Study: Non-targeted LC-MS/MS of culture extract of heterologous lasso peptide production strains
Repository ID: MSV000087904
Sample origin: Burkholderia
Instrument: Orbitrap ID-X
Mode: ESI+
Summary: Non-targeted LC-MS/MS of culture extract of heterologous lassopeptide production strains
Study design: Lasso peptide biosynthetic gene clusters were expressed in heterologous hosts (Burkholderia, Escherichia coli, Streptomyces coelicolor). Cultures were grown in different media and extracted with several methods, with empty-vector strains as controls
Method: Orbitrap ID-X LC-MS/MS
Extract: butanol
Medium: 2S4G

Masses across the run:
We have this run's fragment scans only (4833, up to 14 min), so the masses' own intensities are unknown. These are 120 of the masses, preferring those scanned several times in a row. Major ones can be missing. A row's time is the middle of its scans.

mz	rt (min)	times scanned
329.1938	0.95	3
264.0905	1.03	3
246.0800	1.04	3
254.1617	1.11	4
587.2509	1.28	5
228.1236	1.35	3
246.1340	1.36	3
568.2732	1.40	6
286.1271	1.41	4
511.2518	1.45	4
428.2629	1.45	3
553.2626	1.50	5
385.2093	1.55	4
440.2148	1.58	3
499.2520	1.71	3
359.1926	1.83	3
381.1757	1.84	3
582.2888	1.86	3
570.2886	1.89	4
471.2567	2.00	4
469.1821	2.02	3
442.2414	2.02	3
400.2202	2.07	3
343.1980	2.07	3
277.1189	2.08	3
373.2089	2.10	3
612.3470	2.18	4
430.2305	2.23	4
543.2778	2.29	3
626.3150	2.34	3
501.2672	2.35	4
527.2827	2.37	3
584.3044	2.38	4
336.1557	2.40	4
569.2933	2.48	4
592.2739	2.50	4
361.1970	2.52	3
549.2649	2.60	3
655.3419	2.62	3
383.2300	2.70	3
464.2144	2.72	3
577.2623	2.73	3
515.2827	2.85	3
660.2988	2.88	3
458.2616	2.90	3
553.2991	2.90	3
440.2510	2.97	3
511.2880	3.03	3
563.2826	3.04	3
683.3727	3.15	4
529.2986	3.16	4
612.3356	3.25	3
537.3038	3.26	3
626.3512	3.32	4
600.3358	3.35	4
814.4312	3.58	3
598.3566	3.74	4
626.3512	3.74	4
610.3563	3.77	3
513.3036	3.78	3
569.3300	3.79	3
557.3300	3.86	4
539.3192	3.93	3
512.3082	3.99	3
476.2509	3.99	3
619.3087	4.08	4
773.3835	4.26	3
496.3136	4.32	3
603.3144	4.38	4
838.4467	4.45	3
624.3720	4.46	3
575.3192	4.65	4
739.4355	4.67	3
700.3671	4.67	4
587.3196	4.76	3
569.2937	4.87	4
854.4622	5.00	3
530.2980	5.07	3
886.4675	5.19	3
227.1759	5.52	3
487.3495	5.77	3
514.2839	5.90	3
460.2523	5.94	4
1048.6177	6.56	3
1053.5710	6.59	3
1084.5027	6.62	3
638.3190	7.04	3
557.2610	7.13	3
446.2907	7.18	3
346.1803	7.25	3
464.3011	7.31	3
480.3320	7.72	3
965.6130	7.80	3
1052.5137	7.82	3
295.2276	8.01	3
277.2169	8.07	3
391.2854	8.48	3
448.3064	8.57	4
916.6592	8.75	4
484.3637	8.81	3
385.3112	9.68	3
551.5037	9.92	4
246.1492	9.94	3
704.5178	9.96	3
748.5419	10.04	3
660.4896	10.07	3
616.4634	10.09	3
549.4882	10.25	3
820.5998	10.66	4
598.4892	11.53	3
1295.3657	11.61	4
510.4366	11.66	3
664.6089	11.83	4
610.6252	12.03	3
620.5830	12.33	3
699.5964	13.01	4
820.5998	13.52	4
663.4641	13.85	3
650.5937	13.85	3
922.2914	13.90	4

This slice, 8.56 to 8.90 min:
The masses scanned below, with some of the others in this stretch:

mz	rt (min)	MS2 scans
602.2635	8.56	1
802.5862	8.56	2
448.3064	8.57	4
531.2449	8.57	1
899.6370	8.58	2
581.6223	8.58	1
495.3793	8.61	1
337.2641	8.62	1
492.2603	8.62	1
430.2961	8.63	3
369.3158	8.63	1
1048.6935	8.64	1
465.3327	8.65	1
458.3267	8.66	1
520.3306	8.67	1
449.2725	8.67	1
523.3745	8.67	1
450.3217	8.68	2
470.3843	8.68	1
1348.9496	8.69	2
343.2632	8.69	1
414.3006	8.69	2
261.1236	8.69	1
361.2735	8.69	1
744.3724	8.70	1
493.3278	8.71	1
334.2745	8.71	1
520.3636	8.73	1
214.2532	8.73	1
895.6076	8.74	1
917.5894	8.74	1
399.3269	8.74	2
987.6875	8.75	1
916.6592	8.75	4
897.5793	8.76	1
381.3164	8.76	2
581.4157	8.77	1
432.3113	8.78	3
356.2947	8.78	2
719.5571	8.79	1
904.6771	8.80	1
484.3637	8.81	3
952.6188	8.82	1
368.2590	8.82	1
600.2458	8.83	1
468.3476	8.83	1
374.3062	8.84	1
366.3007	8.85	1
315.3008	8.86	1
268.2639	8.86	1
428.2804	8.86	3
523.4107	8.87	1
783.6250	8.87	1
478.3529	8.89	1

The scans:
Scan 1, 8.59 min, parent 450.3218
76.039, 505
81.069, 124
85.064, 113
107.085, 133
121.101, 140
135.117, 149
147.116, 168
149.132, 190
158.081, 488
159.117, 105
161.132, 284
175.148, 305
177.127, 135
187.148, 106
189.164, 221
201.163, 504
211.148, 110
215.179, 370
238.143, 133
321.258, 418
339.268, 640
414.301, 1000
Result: Putatively Glycoursodeoxycholic acid (C26H43NO5, [M+H]+): CC(CCC(=O)NCC(=O)O)C1CCC2C3C(O)CC4CC(O)CCC4(C)C3CCC12C.
Fragment ions:
- 76.039 = C2H6NO2+
- 81.069 = C6H9+
- 85.064 = C5H9O+
- 107.085 = C8H11+
- 121.101 = C9H13+
- 135.117 = C10H15+
- 147.116 = C11H15+
- 149.132 = C11H17+
- 158.081 = C7H12NO3+ from *C(C)CCC(=O)NCC(=O)O
- 159.117 = C12H15+
- 161.132 = C12H17+
- 175.148 = C13H19+
- 177.127 = C12H17O+
- 187.148 = C14H19+
- 189.164 = C14H21+
- 201.163 = C15H21+
- 211.148 = C16H19+
- 215.179 = C16H23+
- 238.143 = C13H20NO3+
- 321.258 = C24H33+
- 339.268 = C24H35O+
- 414.301 = C26H40NO3+ (2 H2O lost)

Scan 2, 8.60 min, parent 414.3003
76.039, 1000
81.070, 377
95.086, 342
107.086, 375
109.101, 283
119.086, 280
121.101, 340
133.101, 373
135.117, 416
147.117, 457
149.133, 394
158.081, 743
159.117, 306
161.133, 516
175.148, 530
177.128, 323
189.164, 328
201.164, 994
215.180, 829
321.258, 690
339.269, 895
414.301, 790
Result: Elutes with scan 1, and the two masses fit one molecule, C26H43NO5, as [M+H]+ there and [M+H-2H2O]+ here. The ion is then C26H40NO3+.
Fragment ions:
- 76.039 = C2H6NO2+
- 81.070 = C6H9+
- 95.086 = C7H11+
- 107.086 = C8H11+
- 109.101 = C8H13+
- 119.086 = C9H11+
- 121.101 = C9H13+
- 133.101 = C10H13+
- 135.117 = C10H15+
- 147.117 = C11H15+
- 149.133 = C11H17+
- 158.081 = C7H12NO3+
- 159.117 = C12H15+
- 161.133 = C12H17+
- 175.148 = C13H19+
- 177.128 = C12H17O+
- 189.164 = C14H21+
- 201.164 = C15H21+
- 215.180 = C16H23+ (C10H17NO3 lost)
- 321.258 = C24H33+ (C2H7NO3 lost)
- 339.269 = C24H35O+ (C2H5NO2 lost)
- 414.301 = C26H40NO3+ (precursor)

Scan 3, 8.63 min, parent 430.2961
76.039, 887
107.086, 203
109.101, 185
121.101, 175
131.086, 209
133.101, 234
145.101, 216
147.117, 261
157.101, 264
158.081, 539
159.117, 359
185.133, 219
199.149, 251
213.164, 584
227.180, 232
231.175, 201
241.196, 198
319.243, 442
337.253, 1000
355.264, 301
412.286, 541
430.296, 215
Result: Ion formula C26H40NO4+; adduct and structure open. (p = 1.00). Likely class: Steroids and steroid derivatives.
Fragment ions:
- 76.039 = C2H6NO2+
- 107.086 = C8H11+
- 109.101 = C8H13+
- 121.101 = C9H13+
- 131.086 = C10H11+
- 133.101 = C10H13+
- 145.101 = C11H13+
- 147.117 = C11H15+
- 157.101 = C12H13+
- 158.081 = C7H12NO3+
- 159.117 = C12H15+
- 185.133 = C14H17+
- 199.149 = C15H19+
- 213.164 = C16H21+
- 227.180 = C17H23+
- 231.175 = C16H23O+ (C10H17NO3 lost)
- 241.196 = C18H25+ (C8H15NO4 lost)
- 319.243 = C24H31+
- 337.253 = C24H33O+ (C2H7NO3 lost)
- 355.264 = C24H35O2+ (C2H5NO2 lost)
- 412.286 = C26H38NO3+ (H2O lost)
- 430.296 = C26H40NO4+ (precursor)

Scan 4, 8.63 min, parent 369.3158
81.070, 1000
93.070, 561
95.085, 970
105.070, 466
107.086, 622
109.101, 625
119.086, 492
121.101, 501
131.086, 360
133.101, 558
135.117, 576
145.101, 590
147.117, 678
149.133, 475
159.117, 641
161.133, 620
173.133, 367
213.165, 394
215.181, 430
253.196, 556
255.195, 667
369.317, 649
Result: Ion formula C26H41O+; adduct and structure open. (p = 0.99).
Fragment ions:
- 81.070 = C6H9+
- 93.070 = C7H9+
- 95.085 = C7H11+
- 105.070 = C8H9+
- 107.086 = C8H11+
- 109.101 = C8H13+
- 119.086 = C9H11+
- 121.101 = C9H13+
- 131.086 = C10H11+
- 133.101 = C10H13+
- 135.117 = C10H15+
- 145.101 = C11H13+
- 147.117 = C11H15+
- 149.133 = C11H17+
- 159.117 = C12H15+
- 161.133 = C12H17+
- 173.133 = C13H17+ (C13H24O lost)
- 213.165 = C16H21+ (C10H20O lost)
- 253.196 = C19H25+ (C7H16O lost)
- 369.317 = C26H41O+ (precursor)

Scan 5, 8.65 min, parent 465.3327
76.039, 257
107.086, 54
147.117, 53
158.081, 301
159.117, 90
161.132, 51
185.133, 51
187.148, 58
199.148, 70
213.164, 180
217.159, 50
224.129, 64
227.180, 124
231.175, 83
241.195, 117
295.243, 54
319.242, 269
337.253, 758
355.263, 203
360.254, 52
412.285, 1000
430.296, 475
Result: Ion formula C26H45N2O5+; adduct and structure open. (p = 0.99). Likely class: Steroids and steroid derivatives.
Fragment ions:
- 76.039 = C2H6NO2+
- 107.086 = C8H11+
- 147.117 = C11H15+
- 158.081 = C7H12NO3+
- 159.117 = C12H15+
- 161.132 = C12H17+
- 185.133 = C14H17+
- 187.148 = C14H19+
- 199.148 = C15H19+
- 213.164 = C16H21+
- 217.159 = C15H21O+
- 224.129 = C12H18NO3+
- 227.180 = C17H23+
- 231.175 = C16H23O+
- 241.195 = C18H25+
- 319.242 = C24H31+
- 337.253 = C24H33O+
- 355.263 = C24H35O2+
- 360.254 = C22H34NO3+ (C4H11NO2 lost)
- 412.285 = C26H38NO3+ (2 H2O + NH3 lost)
- 430.296 = C26H40NO4+ (H2O + NH3 lost)
Structure candidates for C26H41NO5 [M+NH4]+, most likely first:
- CC(CCC(=O)NCC(=O)O)C1CCC2C3C(O)C=C4CC(O)CCC4(C)C3CCC12C 0.37
- other 0.63

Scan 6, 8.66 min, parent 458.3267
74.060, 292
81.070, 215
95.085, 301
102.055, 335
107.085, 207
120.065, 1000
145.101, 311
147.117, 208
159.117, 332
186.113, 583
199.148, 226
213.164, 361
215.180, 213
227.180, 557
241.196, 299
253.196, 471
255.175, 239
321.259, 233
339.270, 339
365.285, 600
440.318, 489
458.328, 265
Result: Ion formula C28H44NO4+; adduct and structure open. (p = 1.00). Likely class: Steroids and steroid derivatives.
Fragment ions:
- 74.060 = C3H8NO+
- 81.070 = C6H9+
- 95.085 = C7H11+
- 102.055 = C4H8NO2+
- 107.085 = C8H11+
- 120.065 = C4H10NO3+
- 145.101 = C11H13+
- 147.117 = C11H15+
- 159.117 = C12H15+
- 186.113 = C9H16NO3+
- 199.148 = C15H19+
- 213.164 = C16H21+
- 215.180 = C16H23+
- 227.180 = C17H23+
- 241.196 = C18H25+
- 253.196 = C19H25+
- 255.175 = C18H23O+
- 321.259 = C24H33+ (C4H11NO4 lost)
- 339.270 = C24H35O+ (C4H9NO3 lost)
- 365.285 = C26H37O+ (C2H7NO3 lost)
- 440.318 = C28H42NO3+ (H2O lost)
- 458.328 = C28H44NO4+ (precursor)

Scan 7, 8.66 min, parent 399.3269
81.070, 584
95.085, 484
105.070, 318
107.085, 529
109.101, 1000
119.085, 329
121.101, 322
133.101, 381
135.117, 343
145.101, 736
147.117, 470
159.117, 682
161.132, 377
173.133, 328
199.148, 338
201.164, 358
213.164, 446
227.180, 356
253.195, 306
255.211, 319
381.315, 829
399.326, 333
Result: Ion formula C27H43O2+; adduct and structure open. (p = 1.00). Likely class: Steroids and steroid derivatives.
Fragment ions:
- 81.070 = C6H9+
- 95.085 = C7H11+
- 105.070 = C8H9+
- 107.085 = C8H11+
- 109.101 = C8H13+
- 119.085 = C9H11+
- 121.101 = C9H13+
- 133.101 = C10H13+
- 135.117 = C10H15+
- 145.101 = C11H13+
- 147.117 = C11H15+
- 159.117 = C12H15+
- 161.132 = C12H17+
- 173.133 = C13H17+
- 199.148 = C15H19+
- 201.164 = C15H21+ (C12H22O2 lost)
- 213.164 = C16H21+ (C11H22O2 lost)
- 227.180 = C17H23+ (C10H20O2 lost)
- 253.195 = C19H25+ (C8H18O2 lost)
- 255.211 = C19H27+ (C8H16O2 lost)
- 381.315 = C27H41O+ (H2O lost)
- 399.326 = C27H43O2+ (precursor)

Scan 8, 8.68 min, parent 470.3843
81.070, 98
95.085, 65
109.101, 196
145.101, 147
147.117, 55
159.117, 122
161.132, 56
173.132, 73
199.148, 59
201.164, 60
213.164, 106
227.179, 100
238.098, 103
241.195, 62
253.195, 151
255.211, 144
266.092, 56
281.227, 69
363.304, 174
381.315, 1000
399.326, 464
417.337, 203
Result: Likely formula C27H48O5 ([M+NH4]+, ion C27H52NO5+). (p = 0.98). Likely class: Steroids and steroid derivatives.
Fragment ions:
- 81.070 = C6H9+
- 95.085 = C7H11+
- 109.101 = C8H13+
- 145.101 = C11H13+
- 147.117 = C11H15+
- 159.117 = C12H15+
- 161.132 = C12H17+
- 173.132 = C13H17+
- 199.148 = C15H19+
- 201.164 = C15H21+
- 213.164 = C16H21+
- 227.179 = C17H23+
- 241.195 = C18H25+
- 253.195 = C19H25+
- 255.211 = C19H27+
- 381.315 = C27H41O+
- 399.326 = C27H43O2+
- 417.337 = C27H45O3+ (2 H2O + NH3 lost)
Structure candidates for C27H48O5 [M+NH4]+, most likely first:
- 5beta-Bufol, CC(CCCC(C)(O)CO)C1CCC2C3C(O)CC4CC(O)CCC4(C)C3CC(O)C12C 0.14
- 5b-Cholestane-3a,7a,12a,24,25-pentol, CC(CCC(O)C(C)(C)O)C1CCC2C3C(O)CC4CC(O)CCC4(C)C3CC(O)C12C 0.08
- 5b-Cholestane-3a,7a,12a,23R,25-pentol, CC(CC(O)CC(C)(C)O)C1CCC2C3C(O)CC4CC(O)CCC4(C)C3CC(O)C12C 0.05
- 5beta-cholestane-3alpha,7alpha,12alpha,24,26-pentol, CC(CO)C(O)CCC(C)C1CCC2C3C(O)CC4CC(O)CCC4(C)C3CC(O)C12C 0.04
- other 0.69

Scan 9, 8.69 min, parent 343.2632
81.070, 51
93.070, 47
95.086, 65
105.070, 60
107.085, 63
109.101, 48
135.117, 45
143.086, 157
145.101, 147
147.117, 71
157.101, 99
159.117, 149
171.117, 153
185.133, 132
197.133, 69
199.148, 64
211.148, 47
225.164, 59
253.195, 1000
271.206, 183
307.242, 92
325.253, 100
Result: Ion formula C23H35O2+; adduct and structure open. (p = 1.00). Likely class: Steroids and steroid derivatives.
Fragment ions:
- 81.070 = C6H9+
- 93.070 = C7H9+
- 95.086 = C7H11+
- 105.070 = C8H9+
- 107.085 = C8H11+
- 109.101 = C8H13+
- 135.117 = C10H15+
- 143.086 = C11H11+
- 145.101 = C11H13+ (C12H22O2 lost)
- 147.117 = C11H15+ (C12H20O2 lost)
- 157.101 = C12H13+ (C11H22O2 lost)
- 159.117 = C12H15+ (C11H20O2 lost)
- 171.117 = C13H15+ (C10H20O2 lost)
- 185.133 = C14H17+ (C9H18O2 lost)
- 197.133 = C15H17+ (C8H18O2 lost)
- 199.148 = C15H19+ (C8H16O2 lost)
- 211.148 = C16H19+ (C7H16O2 lost)
- 225.164 = C17H21+ (C6H14O2 lost)
- 253.195 = C19H25+ (C4H10O2 lost)
- 271.206 = C19H27O+ (C4H8O lost)
- 307.242 = C23H31+ (2 H2O lost)
- 325.253 = C23H33O+ (H2O lost)

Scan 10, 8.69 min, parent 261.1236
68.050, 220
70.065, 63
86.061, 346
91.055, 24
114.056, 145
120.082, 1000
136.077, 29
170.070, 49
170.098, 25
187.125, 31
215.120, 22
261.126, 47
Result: Likely formula C14H16N2O3 ([M+H]+, ion C14H17N2O3+). (p = 0.92). Likely class: Carboxylic acids and derivatives.
Fragment ions:
- 68.050 = C4H6N+ (C10H11NO3 lost)
- 70.065 = C4H8N+ (C10H9NO3 lost)
- 86.061 = C4H8NO+ (C10H9NO2 lost)
- 114.056 = C5H8NO2+ (C9H9NO lost)
- 120.082 = C8H10N+ (C6H7NO3 lost)
- 261.126 = C14H17N2O3+ (precursor)

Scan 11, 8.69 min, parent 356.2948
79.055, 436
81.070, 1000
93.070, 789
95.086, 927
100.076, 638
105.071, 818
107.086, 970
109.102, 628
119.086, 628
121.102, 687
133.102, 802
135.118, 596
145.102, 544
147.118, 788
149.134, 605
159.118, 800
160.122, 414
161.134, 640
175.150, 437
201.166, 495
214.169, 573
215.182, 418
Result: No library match. Formula candidates: C24H38NO+ 0.32. Low-mass fragments fit 109.102 C8H13+, 107.086 C8H11+, 100.076 C5H10NO+, 95.086 C7H11+, 93.070 C7H9+, 81.070 C6H9+, 79.055 C6H7+.

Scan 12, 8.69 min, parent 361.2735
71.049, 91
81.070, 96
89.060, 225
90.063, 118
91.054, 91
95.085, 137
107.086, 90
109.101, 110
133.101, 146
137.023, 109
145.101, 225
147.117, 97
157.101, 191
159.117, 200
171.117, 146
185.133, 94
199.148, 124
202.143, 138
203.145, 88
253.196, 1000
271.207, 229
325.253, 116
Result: Ion formula C23H37O3+; adduct and structure open. (p = 0.99). Likely class: Steroids and steroid derivatives.
Fragment ions:
- 71.049 = C4H7O+
- 81.070 = C6H9+
- 91.054 = C7H7+
- 95.085 = C7H11+
- 107.086 = C8H11+
- 109.101 = C8H13+
- 133.101 = C10H13+
- 137.023 = C7H5O3+
- 145.101 = C11H13+
- 147.117 = C11H15+
- 157.101 = C12H13+
- 159.117 = C12H15+
- 171.117 = C13H15+ (C10H22O3 lost)
- 185.133 = C14H17+ (C9H20O3 lost)
- 199.148 = C15H19+ (C8H18O3 lost)
- 271.207 = C19H27O+ (C4H10O2 lost)
- 325.253 = C23H33O+ (2 H2O lost)

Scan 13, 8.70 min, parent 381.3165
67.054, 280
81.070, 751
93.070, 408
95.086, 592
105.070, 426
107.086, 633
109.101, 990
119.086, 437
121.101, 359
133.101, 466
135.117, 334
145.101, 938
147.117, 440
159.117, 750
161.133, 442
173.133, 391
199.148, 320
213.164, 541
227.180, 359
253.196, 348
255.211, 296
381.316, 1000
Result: Ion formula C27H41O+; adduct and structure open. (p = 1.00). Likely class: Steroids and steroid derivatives.
Fragment ions:
- 67.054 = C5H7+
- 81.070 = C6H9+
- 93.070 = C7H9+
- 95.086 = C7H11+
- 105.070 = C8H9+
- 107.086 = C8H11+
- 109.101 = C8H13+
- 119.086 = C9H11+
- 121.101 = C9H13+
- 133.101 = C10H13+
- 135.117 = C10H15+
- 145.101 = C11H13+
- 147.117 = C11H15+
- 159.117 = C12H15+
- 161.133 = C12H17+
- 173.133 = C13H17+
- 199.148 = C15H19+ (C12H22O lost)
- 213.164 = C16H21+ (C11H20O lost)
- 227.180 = C17H23+ (C10H18O lost)
- 253.196 = C19H25+ (C8H16O lost)
- 255.211 = C19H27+ (C8H14O lost)
- 381.316 = C27H41O+ (precursor)

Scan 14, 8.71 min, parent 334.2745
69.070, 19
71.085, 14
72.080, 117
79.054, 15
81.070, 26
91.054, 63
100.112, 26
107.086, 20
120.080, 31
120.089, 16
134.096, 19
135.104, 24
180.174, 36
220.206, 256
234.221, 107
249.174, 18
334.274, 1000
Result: Ion formula C21H36NO2+; adduct and structure open. (p = 0.99).
Fragment ions:
- 69.070 = C5H9+
- 71.085 = C5H11+
- 72.080 = C4H10N+
- 79.054 = C6H7+
- 81.070 = C6H9+
- 91.054 = C7H7+
- 100.112 = C6H14N+
- 107.086 = C8H11+
- 120.080 = C8H10N+
- 134.096 = C9H12N+
- 180.174 = C12H22N+ (C9H14O2 lost)
- 220.206 = C15H26N+ (C6H10O2 lost)
- 234.221 = C16H28N+ (C5H8O2 lost)
- 334.274 = C21H36NO2+ (precursor)

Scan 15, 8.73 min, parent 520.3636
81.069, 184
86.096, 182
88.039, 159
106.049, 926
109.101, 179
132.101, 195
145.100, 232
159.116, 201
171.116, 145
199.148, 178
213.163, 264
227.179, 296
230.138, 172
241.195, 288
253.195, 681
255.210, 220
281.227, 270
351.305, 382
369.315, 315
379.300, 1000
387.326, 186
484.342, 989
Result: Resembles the [M+H-H2O]+ spectrum of Ser-CA (CC(CCC(=O)NC(CO)C(=O)O)C1CCC2C3C(O)CC4CC(O)CCC4(C)C3CC(O)C12C, m/z 478.3163); the precursor differs by +C3H6. Ion formula C30H50NO6+. The scaffold is a hypothesis.
Fragment ions:
- 81.069 = C6H9+
- 88.039 = C3H6NO2+
- 106.049 = C3H8NO3+
- 109.101 = C8H13+
- 145.100 = C11H13+
- 159.116 = C12H15+
- 171.116 = C13H15+
- 199.148 = C15H19+
- 213.163 = C16H21+
- 227.179 = C17H23+
- 230.138 = C11H20NO4+
- 241.195 = C18H25+
- 253.195 = C19H25+
- 255.210 = C19H27+
- 281.227 = C21H29+
- 351.305 = C26H39+ (C4H11NO6 lost)
- 379.300 = C27H39O+
- 484.342 = C30H46NO4+ (2 H2O lost)

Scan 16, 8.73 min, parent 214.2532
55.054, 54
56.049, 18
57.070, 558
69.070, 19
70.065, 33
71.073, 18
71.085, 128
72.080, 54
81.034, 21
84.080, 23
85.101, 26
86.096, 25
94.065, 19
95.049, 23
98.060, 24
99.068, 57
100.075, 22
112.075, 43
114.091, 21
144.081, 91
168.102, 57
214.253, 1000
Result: Ion formula C14H32N+; adduct and structure open. (p = 1.00). Likely class: Organonitrogen compounds.
Fragment ions:
- 55.054 = C4H7+
- 57.070 = C4H9+ (C10H23N lost)
- 71.085 = C5H11+ (C9H21N lost)
- 72.080 = C4H10N+ (C10H22 lost)
- 85.101 = C6H13+ (C8H19N lost)
- 86.096 = C5H12N+ (C9H20 lost)
- 214.253 = C14H32N+ (precursor)

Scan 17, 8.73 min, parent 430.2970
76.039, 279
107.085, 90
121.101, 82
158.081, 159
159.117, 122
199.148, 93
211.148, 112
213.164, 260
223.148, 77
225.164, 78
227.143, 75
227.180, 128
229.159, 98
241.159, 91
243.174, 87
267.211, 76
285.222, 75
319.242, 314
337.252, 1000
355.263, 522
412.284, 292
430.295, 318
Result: Ion formula C26H40NO4+; adduct and structure open. (p = 1.00). Likely class: Steroids and steroid derivatives.
Fragment ions:
- 76.039 = C2H6NO2+
- 107.085 = C8H11+
- 121.101 = C9H13+
- 158.081 = C7H12NO3+
- 159.117 = C12H15+
- 199.148 = C15H19+
- 211.148 = C16H19+
- 213.164 = C16H21+
- 223.148 = C17H19+
- 225.164 = C17H21+
- 227.143 = C16H19O+
- 227.180 = C17H23+
- 229.159 = C16H21O+
- 241.159 = C17H21O+ (C9H19NO3 lost)
- 243.174 = C17H23O+ (C9H17NO3 lost)
- 267.211 = C20H27+ (C6H13NO4 lost)
- 285.222 = C20H29O+ (C6H11NO3 lost)
- 319.242 = C24H31+
- 337.252 = C24H33O+ (C2H7NO3 lost)
- 355.263 = C24H35O2+ (C2H5NO2 lost)
- 412.284 = C26H38NO3+ (H2O lost)
- 430.295 = C26H40NO4+ (precursor)

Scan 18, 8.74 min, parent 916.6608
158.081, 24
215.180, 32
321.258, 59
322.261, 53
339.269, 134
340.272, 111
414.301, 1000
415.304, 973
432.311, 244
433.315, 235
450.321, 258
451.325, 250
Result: Comes out with scan 1, and together they fit one molecule, C26H43NO5, as [M+H]+ there and [2M+NH4]+ here. The ion is then C52H90N3O10+.
Fragment ions:
- 321.258 = C24H33+
- 339.269 = C24H35O+
- 414.301 = C26H40NO3+
- 432.311 = C26H42NO4+
- 450.321 = C26H44NO5+

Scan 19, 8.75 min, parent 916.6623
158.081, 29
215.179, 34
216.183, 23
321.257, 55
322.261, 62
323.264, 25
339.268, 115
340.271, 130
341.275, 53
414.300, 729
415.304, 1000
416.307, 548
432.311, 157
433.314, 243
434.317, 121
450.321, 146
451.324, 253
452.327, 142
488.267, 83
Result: Appears at about the same time as scan 1, and together they fit one molecule, C26H43NO5, as [M+H]+ there and [2M+NH4]+ here. So this ion is probably C52H90N3O10+.
Fragment ions:
- 321.257 = C24H33+
- 339.268 = C24H35O+
- 414.300 = C26H40NO3+
- 416.307 = C28H38N3+
- 432.311 = C26H42NO4+
- 450.321 = C26H44NO5+
- 452.327 = C28H42N3O2+

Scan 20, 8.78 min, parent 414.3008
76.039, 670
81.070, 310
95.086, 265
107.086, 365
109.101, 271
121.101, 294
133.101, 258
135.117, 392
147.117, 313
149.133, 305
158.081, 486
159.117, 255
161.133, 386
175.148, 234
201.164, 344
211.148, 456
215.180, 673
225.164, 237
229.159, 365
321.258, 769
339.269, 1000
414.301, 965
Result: Appears at about the same time as scan 1, and together they fit one molecule, C26H43NO5, as [M+H]+ there and [M+H-2H2O]+ here. That would make the ion C26H40NO3+.
Fragment ions:
- 76.039 = C2H6NO2+
- 81.070 = C6H9+
- 95.086 = C7H11+
- 107.086 = C8H11+
- 109.101 = C8H13+
- 121.101 = C9H13+
- 133.101 = C10H13+
- 135.117 = C10H15+
- 147.117 = C11H15+
- 149.133 = C11H17+
- 158.081 = C7H12NO3+
- 159.117 = C12H15+
- 161.133 = C12H17+
- 175.148 = C13H19+
- 201.164 = C15H21+
- 211.148 = C16H19+
- 215.180 = C16H23+ (C10H17NO3 lost)
- 225.164 = C17H21+ (C9H19NO3 lost)
- 229.159 = C16H21O+ (C10H19NO2 lost)
- 321.258 = C24H33+ (C2H7NO3 lost)
- 339.269 = C24H35O+ (C2H5NO2 lost)
- 414.301 = C26H40NO3+ (precursor)

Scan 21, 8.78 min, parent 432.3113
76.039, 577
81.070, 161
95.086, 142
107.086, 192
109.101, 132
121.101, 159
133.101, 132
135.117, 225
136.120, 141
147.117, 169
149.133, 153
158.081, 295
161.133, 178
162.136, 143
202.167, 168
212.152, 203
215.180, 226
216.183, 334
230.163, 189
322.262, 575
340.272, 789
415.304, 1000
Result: Best ion formula, uncertain: C26H42NO4+.

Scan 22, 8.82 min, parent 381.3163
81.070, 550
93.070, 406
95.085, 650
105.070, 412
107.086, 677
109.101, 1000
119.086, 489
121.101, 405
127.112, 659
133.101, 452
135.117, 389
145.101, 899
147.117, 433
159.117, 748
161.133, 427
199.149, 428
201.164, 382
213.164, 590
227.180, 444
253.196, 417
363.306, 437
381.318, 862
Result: Level 3: related to the [M+H-H2O]+ ion of 24-oxocholesterol (LMST01010133), CC(C)C(=O)CCC(C)C1CCC2C3CC=C4CC(O)CCC4(C)C3CCC12C, with -H2 (-2.0157 Da). Ion formula C27H41O+. The formula is firmer than the structure.
Fragment ions:
- 81.070 = C6H9+
- 93.070 = C7H9+
- 95.085 = C7H11+
- 105.070 = C8H9+
- 107.086 = C8H11+
- 109.101 = C8H13+
- 119.086 = C9H11+
- 121.101 = C9H13+
- 127.112 = C8H15O+
- 133.101 = C10H13+
- 135.117 = C10H15+
- 145.101 = C11H13+
- 147.117 = C11H15+
- 159.117 = C12H15+
- 161.133 = C12H17+
- 199.149 = C15H19+ (C12H22O lost)
- 201.164 = C15H21+ (C12H20O lost)
- 213.164 = C16H21+ (C11H20O lost)
- 227.180 = C17H23+ (C10H18O lost)
- 253.196 = C19H25+ (C8H16O lost)
- 363.306 = C27H39+ (H2O lost)
- 381.318 = C27H41O+ (precursor)

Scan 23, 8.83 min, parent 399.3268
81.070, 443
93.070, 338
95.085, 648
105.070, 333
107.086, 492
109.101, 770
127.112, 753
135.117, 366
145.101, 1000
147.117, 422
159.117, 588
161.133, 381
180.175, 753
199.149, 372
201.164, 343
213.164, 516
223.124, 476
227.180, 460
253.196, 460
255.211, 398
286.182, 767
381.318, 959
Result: Ion formula C27H43O2+; adduct and structure open. (p = 1.00). Likely class: Steroids and steroid derivatives.
Fragment ions:
- 81.070 = C6H9+
- 93.070 = C7H9+
- 95.085 = C7H11+
- 105.070 = C8H9+
- 107.086 = C8H11+
- 109.101 = C8H13+
- 127.112 = C8H15O+
- 135.117 = C10H15+
- 145.101 = C11H13+
- 147.117 = C11H15+
- 159.117 = C12H15+
- 161.133 = C12H17+
- 199.149 = C15H19+
- 201.164 = C15H21+ (C12H22O2 lost)
- 213.164 = C16H21+ (C11H22O2 lost)
- 227.180 = C17H23+ (C10H20O2 lost)
- 253.196 = C19H25+ (C8H18O2 lost)
- 255.211 = C19H27+ (C8H16O2 lost)

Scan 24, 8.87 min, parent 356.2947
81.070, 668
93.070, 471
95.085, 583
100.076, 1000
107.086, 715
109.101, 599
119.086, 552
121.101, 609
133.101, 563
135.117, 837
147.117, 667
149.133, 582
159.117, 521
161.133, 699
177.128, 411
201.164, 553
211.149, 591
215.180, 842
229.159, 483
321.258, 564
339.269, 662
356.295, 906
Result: Ion formula C24H38NO+; adduct and structure open. (p = 0.99). Likely class: Steroids and steroid derivatives.
Fragment ions:
- 81.070 = C6H9+
- 93.070 = C7H9+
- 95.085 = C7H11+
- 100.076 = C5H10NO+
- 107.086 = C8H11+
- 109.101 = C8H13+
- 119.086 = C9H11+
- 121.101 = C9H13+
- 133.101 = C10H13+
- 135.117 = C10H15+
- 147.117 = C11H15+
- 149.133 = C11H17+
- 159.117 = C12H15+ (C12H23NO lost)
- 161.133 = C12H17+ (C12H21NO lost)
- 177.128 = C12H17O+ (C12H21N lost)
- 201.164 = C15H21+ (C9H17NO lost)
- 211.149 = C16H19+ (C8H19NO lost)
- 215.180 = C16H23+ (C8H15NO lost)
- 229.159 = C16H21O+ (C8H17N lost)
- 321.258 = C24H33+ (H2O + NH3 lost)
- 339.269 = C24H35O+ (NH3 lost)
- 356.295 = C24H38NO+ (precursor)

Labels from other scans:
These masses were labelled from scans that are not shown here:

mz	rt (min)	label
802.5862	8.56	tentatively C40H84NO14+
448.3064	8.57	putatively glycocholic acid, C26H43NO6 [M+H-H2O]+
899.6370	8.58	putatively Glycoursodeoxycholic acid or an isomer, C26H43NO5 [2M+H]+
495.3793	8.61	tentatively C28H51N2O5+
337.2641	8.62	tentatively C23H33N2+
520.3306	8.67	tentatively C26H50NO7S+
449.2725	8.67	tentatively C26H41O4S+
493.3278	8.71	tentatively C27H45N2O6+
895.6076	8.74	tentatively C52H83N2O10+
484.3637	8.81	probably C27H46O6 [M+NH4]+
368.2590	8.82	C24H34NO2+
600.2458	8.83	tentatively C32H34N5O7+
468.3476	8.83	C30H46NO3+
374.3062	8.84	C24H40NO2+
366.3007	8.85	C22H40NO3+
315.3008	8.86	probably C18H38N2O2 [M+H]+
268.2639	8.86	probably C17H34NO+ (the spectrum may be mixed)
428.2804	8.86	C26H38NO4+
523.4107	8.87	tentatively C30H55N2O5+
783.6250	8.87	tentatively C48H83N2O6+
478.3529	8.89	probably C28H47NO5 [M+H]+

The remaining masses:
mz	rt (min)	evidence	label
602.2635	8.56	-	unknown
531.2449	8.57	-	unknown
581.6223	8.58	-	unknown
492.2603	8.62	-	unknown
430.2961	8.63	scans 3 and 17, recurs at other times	C26H40NO4+ (perhaps background, or a peak's tail)
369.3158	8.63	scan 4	C26H41O+
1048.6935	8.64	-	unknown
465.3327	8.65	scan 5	C26H45N2O5+
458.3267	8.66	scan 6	C28H44NO4+
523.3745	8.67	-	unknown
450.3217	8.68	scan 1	putatively Glycoursodeoxycholic acid, C26H43NO5 [M+H]+
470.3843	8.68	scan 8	probably C27H48O5 [M+NH4]+
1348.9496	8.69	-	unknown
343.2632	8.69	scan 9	C23H35O2+
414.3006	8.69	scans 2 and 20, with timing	probably [M+H-2H2O]+ of the molecule that gives 450.3217 (putatively Glycoursodeoxycholic acid)
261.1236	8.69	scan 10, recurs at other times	probably C14H16N2O3 [M+H]+ (perhaps background, or a peak's tail)
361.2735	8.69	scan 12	C23H37O3+
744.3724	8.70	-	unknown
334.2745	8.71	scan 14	C21H36NO2+
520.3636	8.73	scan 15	C30H50NO6+
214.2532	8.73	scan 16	C14H32N+
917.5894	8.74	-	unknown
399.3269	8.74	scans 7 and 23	C27H43O2+
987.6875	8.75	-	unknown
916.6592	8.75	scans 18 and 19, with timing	probably [2M+NH4]+ of the molecule that gives 450.3217 (putatively Glycoursodeoxycholic acid)
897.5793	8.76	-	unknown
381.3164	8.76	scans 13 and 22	C27H41O+
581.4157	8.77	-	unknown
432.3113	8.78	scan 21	tentatively C26H42NO4+
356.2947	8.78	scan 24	C24H38NO+
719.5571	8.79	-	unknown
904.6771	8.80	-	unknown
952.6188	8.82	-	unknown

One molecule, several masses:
- At 8.68 min, 3 masses probably come from one molecule, putatively Glycoursodeoxycholic acid (C26H43NO5): 450.3217 [M+H]+, 414.3006 [M+H-2H2O]+ and 916.6592 [2M+NH4]+.